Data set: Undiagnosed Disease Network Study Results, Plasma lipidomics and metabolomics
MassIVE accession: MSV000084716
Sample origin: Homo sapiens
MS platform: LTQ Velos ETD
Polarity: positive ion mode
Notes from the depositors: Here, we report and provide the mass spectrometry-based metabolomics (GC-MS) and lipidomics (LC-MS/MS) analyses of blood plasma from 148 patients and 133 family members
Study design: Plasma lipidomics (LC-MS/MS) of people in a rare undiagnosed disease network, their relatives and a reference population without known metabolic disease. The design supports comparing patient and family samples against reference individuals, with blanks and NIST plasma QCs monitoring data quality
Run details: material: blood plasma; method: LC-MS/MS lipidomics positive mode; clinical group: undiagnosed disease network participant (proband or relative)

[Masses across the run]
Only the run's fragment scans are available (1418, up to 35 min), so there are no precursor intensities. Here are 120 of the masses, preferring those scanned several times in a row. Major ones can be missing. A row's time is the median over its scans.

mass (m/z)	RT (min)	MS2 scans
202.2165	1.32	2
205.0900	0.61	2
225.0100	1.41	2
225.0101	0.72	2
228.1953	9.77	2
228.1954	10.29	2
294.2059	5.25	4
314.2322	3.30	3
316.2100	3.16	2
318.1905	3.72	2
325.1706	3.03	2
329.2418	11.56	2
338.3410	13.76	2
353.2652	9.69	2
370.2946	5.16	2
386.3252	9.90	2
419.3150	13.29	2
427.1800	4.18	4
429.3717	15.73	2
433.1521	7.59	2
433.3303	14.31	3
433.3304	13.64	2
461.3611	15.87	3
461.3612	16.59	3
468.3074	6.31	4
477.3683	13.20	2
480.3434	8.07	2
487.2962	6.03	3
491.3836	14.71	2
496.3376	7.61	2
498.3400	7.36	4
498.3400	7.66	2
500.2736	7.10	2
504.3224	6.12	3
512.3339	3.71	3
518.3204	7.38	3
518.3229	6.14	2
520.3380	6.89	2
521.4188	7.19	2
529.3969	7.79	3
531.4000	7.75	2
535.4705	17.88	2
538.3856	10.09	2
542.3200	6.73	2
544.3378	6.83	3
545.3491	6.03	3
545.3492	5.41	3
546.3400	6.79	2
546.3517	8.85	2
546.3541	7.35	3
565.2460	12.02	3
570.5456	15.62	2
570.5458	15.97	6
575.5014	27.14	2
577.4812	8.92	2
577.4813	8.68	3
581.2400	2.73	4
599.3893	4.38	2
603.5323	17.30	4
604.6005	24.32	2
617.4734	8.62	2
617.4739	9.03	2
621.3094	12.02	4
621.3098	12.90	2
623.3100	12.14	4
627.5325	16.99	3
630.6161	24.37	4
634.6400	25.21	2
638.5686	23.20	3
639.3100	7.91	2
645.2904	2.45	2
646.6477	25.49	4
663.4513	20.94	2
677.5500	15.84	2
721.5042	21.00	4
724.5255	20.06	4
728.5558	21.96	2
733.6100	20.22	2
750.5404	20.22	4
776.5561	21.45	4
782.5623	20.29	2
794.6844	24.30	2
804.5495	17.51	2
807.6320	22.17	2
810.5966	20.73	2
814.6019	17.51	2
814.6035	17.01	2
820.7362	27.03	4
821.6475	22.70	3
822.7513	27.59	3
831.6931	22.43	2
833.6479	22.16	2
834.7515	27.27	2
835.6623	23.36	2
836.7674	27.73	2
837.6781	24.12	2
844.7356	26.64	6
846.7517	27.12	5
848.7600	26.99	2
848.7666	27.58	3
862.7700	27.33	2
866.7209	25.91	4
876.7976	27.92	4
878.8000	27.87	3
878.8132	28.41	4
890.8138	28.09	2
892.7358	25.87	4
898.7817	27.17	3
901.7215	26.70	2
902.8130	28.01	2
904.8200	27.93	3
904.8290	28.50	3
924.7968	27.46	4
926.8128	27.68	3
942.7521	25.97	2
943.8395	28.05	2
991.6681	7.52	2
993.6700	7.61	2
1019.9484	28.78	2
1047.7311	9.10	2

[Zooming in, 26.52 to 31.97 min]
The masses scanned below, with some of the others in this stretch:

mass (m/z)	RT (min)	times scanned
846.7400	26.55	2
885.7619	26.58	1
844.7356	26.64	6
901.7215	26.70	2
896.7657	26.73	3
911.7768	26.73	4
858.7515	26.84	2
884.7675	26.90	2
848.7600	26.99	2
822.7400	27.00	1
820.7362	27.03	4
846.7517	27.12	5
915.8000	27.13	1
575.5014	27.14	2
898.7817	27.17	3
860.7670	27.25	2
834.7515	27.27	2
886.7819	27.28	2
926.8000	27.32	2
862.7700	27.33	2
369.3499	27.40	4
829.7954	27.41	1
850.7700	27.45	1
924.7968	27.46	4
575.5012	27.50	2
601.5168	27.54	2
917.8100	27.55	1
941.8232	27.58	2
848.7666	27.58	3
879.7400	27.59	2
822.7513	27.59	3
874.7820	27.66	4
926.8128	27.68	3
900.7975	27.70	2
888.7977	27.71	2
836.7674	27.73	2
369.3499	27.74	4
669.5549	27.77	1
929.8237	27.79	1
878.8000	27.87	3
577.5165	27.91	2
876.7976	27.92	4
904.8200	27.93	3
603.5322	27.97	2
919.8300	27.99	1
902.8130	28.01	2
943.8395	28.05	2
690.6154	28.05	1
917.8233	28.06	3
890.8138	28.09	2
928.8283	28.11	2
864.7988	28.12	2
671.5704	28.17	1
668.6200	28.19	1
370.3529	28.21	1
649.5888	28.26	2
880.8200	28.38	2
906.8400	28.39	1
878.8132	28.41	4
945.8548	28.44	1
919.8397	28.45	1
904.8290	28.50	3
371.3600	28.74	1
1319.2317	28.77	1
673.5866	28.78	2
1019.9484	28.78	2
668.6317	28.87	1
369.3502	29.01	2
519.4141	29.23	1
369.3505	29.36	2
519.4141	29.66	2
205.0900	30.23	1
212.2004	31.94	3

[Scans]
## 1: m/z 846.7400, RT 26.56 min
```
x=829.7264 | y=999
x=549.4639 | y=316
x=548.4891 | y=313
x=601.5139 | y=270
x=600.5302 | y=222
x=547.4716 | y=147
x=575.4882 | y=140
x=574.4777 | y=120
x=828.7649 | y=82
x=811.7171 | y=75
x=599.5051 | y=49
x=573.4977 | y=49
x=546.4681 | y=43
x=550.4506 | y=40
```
Tentative composition C53H98NO6+. The selected precursor is its M+2 isotope peak.

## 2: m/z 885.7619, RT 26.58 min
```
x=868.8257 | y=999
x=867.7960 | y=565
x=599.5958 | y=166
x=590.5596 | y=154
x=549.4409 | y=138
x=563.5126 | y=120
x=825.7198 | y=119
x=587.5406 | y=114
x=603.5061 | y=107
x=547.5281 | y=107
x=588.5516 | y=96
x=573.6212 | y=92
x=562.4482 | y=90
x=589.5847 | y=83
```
Tentative composition C55H101N2O6+. Another ion of the same compound would help confirm this.

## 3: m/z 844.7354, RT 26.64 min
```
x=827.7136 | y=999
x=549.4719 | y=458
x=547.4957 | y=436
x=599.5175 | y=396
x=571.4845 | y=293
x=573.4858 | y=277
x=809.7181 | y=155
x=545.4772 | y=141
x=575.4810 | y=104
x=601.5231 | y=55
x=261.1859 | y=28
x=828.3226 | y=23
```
Ion formula C53H98NO6+; adduct and structure open. Confidence 1.00.
Peaks:
- m/z 545.4772 C32H65O6+
- m/z 573.4858 C37H65O4+
- m/z 827.7136 C53H95O6+ loss of NH3

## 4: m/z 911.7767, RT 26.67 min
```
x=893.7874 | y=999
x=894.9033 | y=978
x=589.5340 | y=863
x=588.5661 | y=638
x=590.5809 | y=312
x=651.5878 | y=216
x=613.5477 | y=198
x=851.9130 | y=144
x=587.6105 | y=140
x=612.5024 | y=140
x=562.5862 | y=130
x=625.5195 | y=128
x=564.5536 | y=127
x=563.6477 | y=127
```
Ion formula C57H103N2O6+; adduct and structure open. Another ion of the same compound would help confirm this.

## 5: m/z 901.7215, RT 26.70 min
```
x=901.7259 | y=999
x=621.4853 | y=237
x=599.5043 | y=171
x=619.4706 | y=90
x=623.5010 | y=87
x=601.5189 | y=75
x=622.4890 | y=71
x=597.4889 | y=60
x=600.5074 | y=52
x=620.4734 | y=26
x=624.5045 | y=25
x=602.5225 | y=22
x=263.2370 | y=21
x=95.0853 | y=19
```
Likely formula C57H98O6 ([M+Na]+, ion C57H98NaO6+). Confidence 0.98. Likely class: Glycerolipids.
Peaks:
- m/z 95.0853 C7H11+
- m/z 263.2370 C18H31O+
- m/z 597.4889 C39H65O4+
- m/z 599.5043 C39H67O4+
- m/z 901.7259 precursor

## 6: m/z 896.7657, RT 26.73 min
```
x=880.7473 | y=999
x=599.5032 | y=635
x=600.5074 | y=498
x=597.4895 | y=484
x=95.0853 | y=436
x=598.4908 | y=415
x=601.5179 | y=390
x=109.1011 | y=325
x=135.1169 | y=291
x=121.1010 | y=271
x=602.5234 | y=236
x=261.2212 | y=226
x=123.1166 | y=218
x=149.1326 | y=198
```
Appears at about the same time as scan 5, and together they fit one molecule, C57H98O6, as [M+Na]+ there and [M+NH4]+ here. triacylglycerol; TG 54:6; C57H98O6; [M+NH4]+.
Peaks:
- m/z 95.0853 C7H11+
- m/z 109.1011 C8H13+
- m/z 121.1010 C9H13+
- m/z 123.1166 C9H15+
- m/z 135.1169 C10H15+
- m/z 149.1326 C11H17+
- m/z 261.2212 C18H29O+
- m/z 597.4895 C39H65O4+
- m/z 599.5032 C39H67O4+
- m/z 601.5179 C39H69O4+
- m/z 880.7473 C57H100O6+•

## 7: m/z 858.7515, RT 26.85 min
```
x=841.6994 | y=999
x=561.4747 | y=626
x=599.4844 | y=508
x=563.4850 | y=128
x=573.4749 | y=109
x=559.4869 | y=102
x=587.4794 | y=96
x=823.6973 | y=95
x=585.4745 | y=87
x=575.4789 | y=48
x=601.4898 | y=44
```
Ion formula C54H100NO6+; adduct and structure open. Much of the strong signal is not assigned to this ion.

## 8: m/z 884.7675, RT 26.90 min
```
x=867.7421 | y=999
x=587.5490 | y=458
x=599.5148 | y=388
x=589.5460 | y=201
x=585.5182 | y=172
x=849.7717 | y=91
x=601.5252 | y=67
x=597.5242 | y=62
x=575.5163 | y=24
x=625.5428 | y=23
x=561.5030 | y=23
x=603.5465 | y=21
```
Ion formula C56H102NO6+; adduct and structure open. Confidence 1.00.
Peaks:
- m/z 597.5242 C40H69O3+
- m/z 867.7421 C56H99O6+ loss of NH3

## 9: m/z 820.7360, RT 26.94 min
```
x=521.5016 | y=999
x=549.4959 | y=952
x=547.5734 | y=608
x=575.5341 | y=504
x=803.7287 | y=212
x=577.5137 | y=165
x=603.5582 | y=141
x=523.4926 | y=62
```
Tentative composition C51H98NO6+.

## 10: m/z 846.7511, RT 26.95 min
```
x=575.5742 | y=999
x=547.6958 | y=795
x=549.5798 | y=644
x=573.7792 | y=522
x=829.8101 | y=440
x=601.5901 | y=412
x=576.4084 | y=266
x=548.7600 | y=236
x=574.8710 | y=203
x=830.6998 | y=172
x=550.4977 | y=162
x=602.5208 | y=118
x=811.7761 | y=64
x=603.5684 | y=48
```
Tentative composition C53H100NO6+.

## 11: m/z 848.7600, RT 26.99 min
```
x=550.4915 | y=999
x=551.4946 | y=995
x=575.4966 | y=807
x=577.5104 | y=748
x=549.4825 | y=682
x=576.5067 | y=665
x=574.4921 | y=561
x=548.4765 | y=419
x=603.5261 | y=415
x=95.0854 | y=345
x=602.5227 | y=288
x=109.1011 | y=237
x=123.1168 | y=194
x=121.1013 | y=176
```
Tentative composition C53H100NO6+. The selected precursor is its M+2 isotope peak.

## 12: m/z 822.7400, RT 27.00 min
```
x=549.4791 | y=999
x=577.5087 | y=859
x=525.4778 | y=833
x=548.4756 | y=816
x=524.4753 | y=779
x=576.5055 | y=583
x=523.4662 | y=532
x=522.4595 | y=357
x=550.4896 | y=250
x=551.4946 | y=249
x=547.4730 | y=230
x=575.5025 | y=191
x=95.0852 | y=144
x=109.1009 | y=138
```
Low-mass fragments fit 109.1009 C8H13+, 95.0852 C7H11+. No confident formula. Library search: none.

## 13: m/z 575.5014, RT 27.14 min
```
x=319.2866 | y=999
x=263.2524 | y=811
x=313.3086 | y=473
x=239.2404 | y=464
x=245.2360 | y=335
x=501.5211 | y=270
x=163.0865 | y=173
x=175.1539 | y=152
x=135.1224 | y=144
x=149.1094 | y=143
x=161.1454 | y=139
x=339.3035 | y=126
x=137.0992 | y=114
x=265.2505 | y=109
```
Tentative composition C37H67O4+. Much of the strong signal is not assigned to this ion.

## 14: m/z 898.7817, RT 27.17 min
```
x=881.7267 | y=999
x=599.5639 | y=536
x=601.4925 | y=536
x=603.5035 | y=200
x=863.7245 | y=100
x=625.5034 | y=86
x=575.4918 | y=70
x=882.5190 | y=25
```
Ion formula C57H104NO6+; adduct and structure open. A better scan would help confirm this. Much of the strong signal is not assigned to this ion.

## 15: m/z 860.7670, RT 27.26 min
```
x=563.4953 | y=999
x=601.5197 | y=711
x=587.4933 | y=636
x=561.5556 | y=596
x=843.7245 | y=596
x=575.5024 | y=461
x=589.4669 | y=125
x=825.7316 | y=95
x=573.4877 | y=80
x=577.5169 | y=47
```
Tentative composition C54H102NO6+. A better scan would help confirm this.

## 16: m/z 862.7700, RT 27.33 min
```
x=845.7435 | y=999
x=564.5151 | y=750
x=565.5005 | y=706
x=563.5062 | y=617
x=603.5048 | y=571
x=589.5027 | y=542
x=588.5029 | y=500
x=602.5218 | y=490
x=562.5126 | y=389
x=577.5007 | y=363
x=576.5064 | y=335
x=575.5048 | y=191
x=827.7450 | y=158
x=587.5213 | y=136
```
Tentative composition C54H102NO6+. The selected precursor is its M+2 isotope peak.

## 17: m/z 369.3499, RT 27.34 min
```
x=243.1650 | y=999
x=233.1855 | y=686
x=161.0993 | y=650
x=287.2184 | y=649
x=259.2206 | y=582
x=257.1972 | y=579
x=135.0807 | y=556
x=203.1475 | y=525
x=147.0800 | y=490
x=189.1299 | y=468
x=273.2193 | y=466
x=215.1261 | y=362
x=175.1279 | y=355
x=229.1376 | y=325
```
Ion formula C27H45+; adduct and structure open. A better scan would help confirm this. Much of the strong signal is not assigned to this ion.

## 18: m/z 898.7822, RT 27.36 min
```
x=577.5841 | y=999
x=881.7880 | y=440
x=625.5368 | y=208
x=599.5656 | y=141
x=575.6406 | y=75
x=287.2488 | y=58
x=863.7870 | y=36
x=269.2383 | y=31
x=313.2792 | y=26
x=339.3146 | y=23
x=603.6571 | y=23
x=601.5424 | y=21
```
Tentative composition C57H104NO6+.

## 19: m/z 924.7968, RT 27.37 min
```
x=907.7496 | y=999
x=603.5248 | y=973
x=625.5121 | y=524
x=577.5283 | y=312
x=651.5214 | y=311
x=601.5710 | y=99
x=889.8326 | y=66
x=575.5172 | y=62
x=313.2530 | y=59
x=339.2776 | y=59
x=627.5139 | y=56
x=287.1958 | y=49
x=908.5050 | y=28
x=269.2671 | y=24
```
Ion formula C59H106NO6+; adduct and structure open. A better scan would help confirm this.

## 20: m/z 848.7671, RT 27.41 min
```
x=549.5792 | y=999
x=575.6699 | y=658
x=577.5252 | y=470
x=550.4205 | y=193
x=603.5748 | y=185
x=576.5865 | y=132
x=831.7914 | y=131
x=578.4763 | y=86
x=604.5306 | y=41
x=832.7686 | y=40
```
Tentative composition C53H102NO6+.

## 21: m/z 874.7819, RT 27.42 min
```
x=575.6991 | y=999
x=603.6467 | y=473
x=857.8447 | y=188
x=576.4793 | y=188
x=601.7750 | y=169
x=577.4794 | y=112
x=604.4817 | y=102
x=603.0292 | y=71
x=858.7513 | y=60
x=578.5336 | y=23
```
Tentative composition C55H104NO6+.

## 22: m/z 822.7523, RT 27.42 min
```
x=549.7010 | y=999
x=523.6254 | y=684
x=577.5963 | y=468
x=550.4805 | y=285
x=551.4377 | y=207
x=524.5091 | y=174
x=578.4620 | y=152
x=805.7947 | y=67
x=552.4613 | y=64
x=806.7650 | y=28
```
Tentative composition C51H100NO6+.

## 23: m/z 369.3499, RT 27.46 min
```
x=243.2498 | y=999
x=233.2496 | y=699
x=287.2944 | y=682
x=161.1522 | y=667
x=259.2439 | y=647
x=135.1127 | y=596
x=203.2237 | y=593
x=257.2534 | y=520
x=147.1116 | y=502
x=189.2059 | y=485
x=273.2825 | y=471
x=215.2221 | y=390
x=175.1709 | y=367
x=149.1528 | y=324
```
Ion formula C27H45+; adduct and structure open. A better scan would help confirm this. Much of the strong signal is not assigned to this ion.

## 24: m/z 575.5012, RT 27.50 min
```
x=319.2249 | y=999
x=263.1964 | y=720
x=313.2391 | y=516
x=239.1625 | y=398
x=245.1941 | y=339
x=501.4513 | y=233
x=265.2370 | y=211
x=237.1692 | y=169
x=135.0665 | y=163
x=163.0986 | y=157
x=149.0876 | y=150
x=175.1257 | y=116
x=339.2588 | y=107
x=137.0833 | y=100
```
Ion formula C37H67O4+; adduct and structure open. A better scan would help confirm this.

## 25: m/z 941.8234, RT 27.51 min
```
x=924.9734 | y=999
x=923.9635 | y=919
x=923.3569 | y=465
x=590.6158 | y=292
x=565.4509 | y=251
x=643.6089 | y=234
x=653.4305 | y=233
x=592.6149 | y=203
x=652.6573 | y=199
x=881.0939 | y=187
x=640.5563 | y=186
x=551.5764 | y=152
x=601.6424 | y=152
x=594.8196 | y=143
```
Tentative composition C59H109N2O6+. Another ion of the same compound would help confirm this.

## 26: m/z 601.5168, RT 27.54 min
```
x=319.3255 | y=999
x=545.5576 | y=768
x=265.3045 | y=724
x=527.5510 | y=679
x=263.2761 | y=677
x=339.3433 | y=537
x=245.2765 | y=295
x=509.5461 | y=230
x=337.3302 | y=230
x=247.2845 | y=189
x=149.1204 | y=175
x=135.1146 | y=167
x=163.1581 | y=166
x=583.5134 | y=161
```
Tentative composition C39H69O4+. Much of the strong signal is not assigned to this ion.

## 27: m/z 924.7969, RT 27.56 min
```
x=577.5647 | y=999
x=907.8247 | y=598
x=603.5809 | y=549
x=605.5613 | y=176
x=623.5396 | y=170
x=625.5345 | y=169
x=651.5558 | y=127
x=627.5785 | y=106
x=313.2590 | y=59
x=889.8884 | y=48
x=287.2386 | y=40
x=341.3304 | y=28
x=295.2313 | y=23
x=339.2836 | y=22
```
Ion formula C59H106NO6+; adduct and structure open.

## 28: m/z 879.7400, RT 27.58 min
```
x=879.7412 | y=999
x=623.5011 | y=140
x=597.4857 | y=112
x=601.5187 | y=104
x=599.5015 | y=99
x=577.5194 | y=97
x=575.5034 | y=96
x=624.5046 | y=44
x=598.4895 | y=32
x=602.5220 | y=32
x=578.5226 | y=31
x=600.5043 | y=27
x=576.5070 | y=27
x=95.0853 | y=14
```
Likely formula C55H100O6 ([M+Na]+, ion C55H100NaO6+). Confidence 0.99.
Peaks:
- m/z 95.0853 C7H11+
- m/z 577.5194 C37H69O4+
- m/z 623.5011 C39H68NaO4+
- m/z 879.7412 precursor

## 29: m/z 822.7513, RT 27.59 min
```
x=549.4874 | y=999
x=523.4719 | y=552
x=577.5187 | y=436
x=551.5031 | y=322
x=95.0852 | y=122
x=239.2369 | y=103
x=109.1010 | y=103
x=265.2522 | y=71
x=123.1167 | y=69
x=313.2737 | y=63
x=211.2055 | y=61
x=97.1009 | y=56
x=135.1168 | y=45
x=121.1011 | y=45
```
[M+NH4]+ of TG 48:1, C51H96O6 (rule-based lipid annotation).
Peaks:
- m/z 95.0852 C7H11+
- m/z 97.1009 C7H13+
- m/z 109.1010 C8H13+
- m/z 121.1011 C9H13+
- m/z 123.1167 C9H15+
- m/z 135.1168 C10H15+
- m/z 211.2055 C14H27O+
- m/z 239.2369 C16H31O+
- m/z 265.2522 C18H33O+
- m/z 313.2737 C19H37O3+
- m/z 523.4719 C33H63O4+
- m/z 549.4874 C35H65O4+
- m/z 551.5031 C35H67O4+
- m/z 577.5187 C37H69O4+

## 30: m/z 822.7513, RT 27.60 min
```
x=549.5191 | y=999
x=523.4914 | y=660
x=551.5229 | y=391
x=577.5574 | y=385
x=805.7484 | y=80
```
Tentative composition C51H100NO6+. A better scan would help confirm this.

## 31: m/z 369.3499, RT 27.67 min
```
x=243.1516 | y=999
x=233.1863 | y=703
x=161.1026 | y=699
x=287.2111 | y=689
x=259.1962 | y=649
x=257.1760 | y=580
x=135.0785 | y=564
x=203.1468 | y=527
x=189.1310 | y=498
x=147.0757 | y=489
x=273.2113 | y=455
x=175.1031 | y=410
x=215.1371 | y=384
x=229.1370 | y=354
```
Ion formula C27H45+; adduct and structure open. A better scan would help confirm this. Much of the strong signal is not assigned to this ion.

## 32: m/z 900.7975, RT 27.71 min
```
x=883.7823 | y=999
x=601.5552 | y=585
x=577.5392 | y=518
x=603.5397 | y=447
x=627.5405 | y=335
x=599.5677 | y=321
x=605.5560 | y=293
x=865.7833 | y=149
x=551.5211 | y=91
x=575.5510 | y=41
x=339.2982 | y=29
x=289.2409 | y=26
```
Ion formula C57H106NO6+; adduct and structure open.

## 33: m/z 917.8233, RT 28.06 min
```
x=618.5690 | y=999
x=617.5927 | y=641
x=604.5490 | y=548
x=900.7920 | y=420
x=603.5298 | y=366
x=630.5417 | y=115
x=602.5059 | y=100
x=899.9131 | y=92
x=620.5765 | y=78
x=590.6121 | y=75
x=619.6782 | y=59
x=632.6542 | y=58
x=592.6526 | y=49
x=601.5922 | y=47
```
Ion formula C57H109N2O6+; adduct and structure open. Another ion of the same compound would help confirm this. Confidence 0.94.
Peaks:
- m/z 601.5922 C41H77O2+
- m/z 603.5298 C34H71N2O6+
- m/z 604.5490 C35H74NO6+

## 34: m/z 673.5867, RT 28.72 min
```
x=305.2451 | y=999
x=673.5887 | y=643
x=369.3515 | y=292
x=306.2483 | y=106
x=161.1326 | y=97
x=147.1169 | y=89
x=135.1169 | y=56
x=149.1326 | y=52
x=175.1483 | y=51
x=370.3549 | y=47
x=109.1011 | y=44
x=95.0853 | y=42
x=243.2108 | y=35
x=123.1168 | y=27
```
Likely formula C45H78O2 ([M+Na]+, ion C45H78NaO2+). Confidence 0.97.
Peaks:
- m/z 95.0853 C7H11+
- m/z 109.1011 C8H13+
- m/z 135.1169 C10H15+
- m/z 147.1169 C11H15+
- m/z 149.1326 C11H17+
- m/z 161.1326 C12H17+
- m/z 175.1483 C13H19+
- m/z 305.2451 C18H34NaO2+
- m/z 369.3515 C27H45+
- m/z 673.5887 precursor

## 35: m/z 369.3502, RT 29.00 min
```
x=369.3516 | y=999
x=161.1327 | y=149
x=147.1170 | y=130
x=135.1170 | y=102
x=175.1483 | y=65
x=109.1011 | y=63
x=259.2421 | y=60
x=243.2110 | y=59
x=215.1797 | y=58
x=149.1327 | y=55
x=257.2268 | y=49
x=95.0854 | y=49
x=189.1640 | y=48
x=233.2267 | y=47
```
Ion formula C27H45+; adduct and structure open. Confidence 1.00.
Peaks:
- m/z 95.0854 C7H11+
- m/z 109.1011 C8H13+
- m/z 135.1170 C10H15+
- m/z 147.1170 C11H15+
- m/z 149.1327 C11H17+
- m/z 161.1327 C12H17+
- m/z 175.1483 C13H19+
- m/z 189.1640 C14H21+
- m/z 215.1797 C16H23+
- m/z 233.2267 C17H29+
- m/z 243.2110 C18H27+
- m/z 257.2268 C19H29+
- m/z 259.2421 C19H31+
- m/z 369.3516 precursor

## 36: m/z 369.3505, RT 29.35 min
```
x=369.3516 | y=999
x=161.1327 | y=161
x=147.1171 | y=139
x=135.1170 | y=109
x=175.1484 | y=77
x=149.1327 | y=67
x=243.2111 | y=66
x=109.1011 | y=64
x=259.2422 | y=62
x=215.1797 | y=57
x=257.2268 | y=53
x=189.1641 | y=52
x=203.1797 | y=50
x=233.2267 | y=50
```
Ion formula C27H45+; adduct and structure open. Confidence 1.00.
Peaks:
- m/z 109.1011 C8H13+
- m/z 135.1170 C10H15+
- m/z 147.1171 C11H15+
- m/z 149.1327 C11H17+
- m/z 161.1327 C12H17+
- m/z 175.1484 C13H19+
- m/z 189.1641 C14H21+
- m/z 203.1797 C15H23+
- m/z 215.1797 C16H23+
- m/z 233.2267 C17H29+
- m/z 243.2111 C18H27+
- m/z 257.2268 C19H29+
- m/z 259.2422 C19H31+
- m/z 369.3516 precursor

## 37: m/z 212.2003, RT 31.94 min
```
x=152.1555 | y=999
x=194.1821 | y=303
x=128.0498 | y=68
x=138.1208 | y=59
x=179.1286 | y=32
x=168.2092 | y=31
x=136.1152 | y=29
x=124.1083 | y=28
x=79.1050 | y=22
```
Ion formula C13H26NO+; adduct and structure open. Confidence 0.91.

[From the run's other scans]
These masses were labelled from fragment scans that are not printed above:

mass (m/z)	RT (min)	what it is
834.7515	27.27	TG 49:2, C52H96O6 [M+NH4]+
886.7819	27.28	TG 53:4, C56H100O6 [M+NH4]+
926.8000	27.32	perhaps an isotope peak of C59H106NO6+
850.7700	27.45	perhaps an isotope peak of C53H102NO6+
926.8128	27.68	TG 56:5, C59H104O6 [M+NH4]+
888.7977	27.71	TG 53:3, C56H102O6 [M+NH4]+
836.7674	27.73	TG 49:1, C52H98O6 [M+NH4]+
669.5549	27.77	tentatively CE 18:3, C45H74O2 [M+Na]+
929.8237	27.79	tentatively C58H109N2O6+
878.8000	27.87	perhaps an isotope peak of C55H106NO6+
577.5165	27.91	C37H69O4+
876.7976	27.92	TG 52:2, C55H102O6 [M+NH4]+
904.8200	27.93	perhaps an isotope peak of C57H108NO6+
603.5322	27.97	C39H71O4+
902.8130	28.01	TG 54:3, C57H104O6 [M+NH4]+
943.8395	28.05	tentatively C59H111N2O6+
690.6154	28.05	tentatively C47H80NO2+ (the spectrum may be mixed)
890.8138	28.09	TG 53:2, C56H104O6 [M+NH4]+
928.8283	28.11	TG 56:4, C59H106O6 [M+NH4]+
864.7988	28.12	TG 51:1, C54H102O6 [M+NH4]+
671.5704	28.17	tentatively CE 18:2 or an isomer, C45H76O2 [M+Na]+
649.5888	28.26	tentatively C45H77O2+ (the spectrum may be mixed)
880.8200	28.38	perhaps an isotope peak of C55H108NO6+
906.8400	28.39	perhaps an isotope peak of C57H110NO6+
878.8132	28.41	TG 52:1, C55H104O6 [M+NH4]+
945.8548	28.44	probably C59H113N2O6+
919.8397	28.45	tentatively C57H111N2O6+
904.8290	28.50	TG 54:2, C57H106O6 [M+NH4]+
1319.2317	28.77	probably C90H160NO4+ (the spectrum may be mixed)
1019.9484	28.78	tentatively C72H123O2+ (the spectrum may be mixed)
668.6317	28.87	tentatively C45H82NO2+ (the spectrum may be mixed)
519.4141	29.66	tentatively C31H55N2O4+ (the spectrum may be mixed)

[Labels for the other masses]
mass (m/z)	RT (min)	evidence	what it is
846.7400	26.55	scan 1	perhaps an isotope peak of C53H98NO6+
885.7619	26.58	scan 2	tentatively C55H101N2O6+
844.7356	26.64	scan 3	C53H98NO6+
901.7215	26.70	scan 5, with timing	probably [M+Na]+ of the molecule that gives 896.7657 (TG 54:6)
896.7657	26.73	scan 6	TG 54:6, C57H98O6 [M+NH4]+
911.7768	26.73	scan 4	probably C57H103N2O6+
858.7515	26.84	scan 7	probably C54H100NO6+ (the spectrum may be mixed)
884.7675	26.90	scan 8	C56H102NO6+
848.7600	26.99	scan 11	perhaps an isotope peak of C53H100NO6+
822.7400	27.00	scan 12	unknown
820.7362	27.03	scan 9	tentatively C51H98NO6+
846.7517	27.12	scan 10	tentatively C53H100NO6+
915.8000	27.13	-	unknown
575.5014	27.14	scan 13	tentatively C37H67O4+ (the spectrum may be mixed)
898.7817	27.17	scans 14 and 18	probably C57H104NO6+ (the spectrum may be mixed)
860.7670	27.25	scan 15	tentatively C54H102NO6+
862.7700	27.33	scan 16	perhaps an isotope peak of C54H102NO6+
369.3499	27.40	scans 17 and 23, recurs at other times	probably C27H45+ (the spectrum may be mixed) (perhaps background, or a peak's tail)
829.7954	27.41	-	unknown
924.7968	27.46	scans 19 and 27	probably C59H106NO6+
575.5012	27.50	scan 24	probably C37H67O4+
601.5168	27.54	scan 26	tentatively C39H69O4+ (the spectrum may be mixed)
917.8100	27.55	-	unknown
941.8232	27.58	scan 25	tentatively C59H109N2O6+
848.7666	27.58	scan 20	tentatively C53H102NO6+
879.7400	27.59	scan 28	probably C55H100O6 [M+Na]+
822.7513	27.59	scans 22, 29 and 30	TG 48:1, C51H96O6 [M+NH4]+
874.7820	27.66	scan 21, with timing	probably [M+NH4]+ of the molecule that gives 879.7400 (C55H100O6)
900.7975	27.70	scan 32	probably C57H106NO6+
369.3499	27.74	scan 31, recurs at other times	probably C27H45+ (the spectrum may be mixed) (perhaps background, or a peak's tail)
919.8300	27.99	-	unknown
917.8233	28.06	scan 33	probably C57H109N2O6+
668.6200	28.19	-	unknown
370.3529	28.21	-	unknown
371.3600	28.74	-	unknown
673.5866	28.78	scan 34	probably C45H78O2 [M+Na]+
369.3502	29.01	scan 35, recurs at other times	C27H45+ (perhaps background, or a peak's tail)
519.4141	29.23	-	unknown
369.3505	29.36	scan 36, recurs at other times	C27H45+ (perhaps background, or a peak's tail)
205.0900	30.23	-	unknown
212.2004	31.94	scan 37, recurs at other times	C13H26NO+ (perhaps background, or a peak's tail)

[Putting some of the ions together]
- At 26.73 min, 2 masses probably come from one molecule, TG 54:6 (C57H98O6): 896.7657 [M+NH4]+ and 901.7215 [M+Na]+.
- At 27.59 min, 2 masses probably come from one molecule, C55H100O6: 879.7400 [M+Na]+ and 874.7820 [M+NH4]+.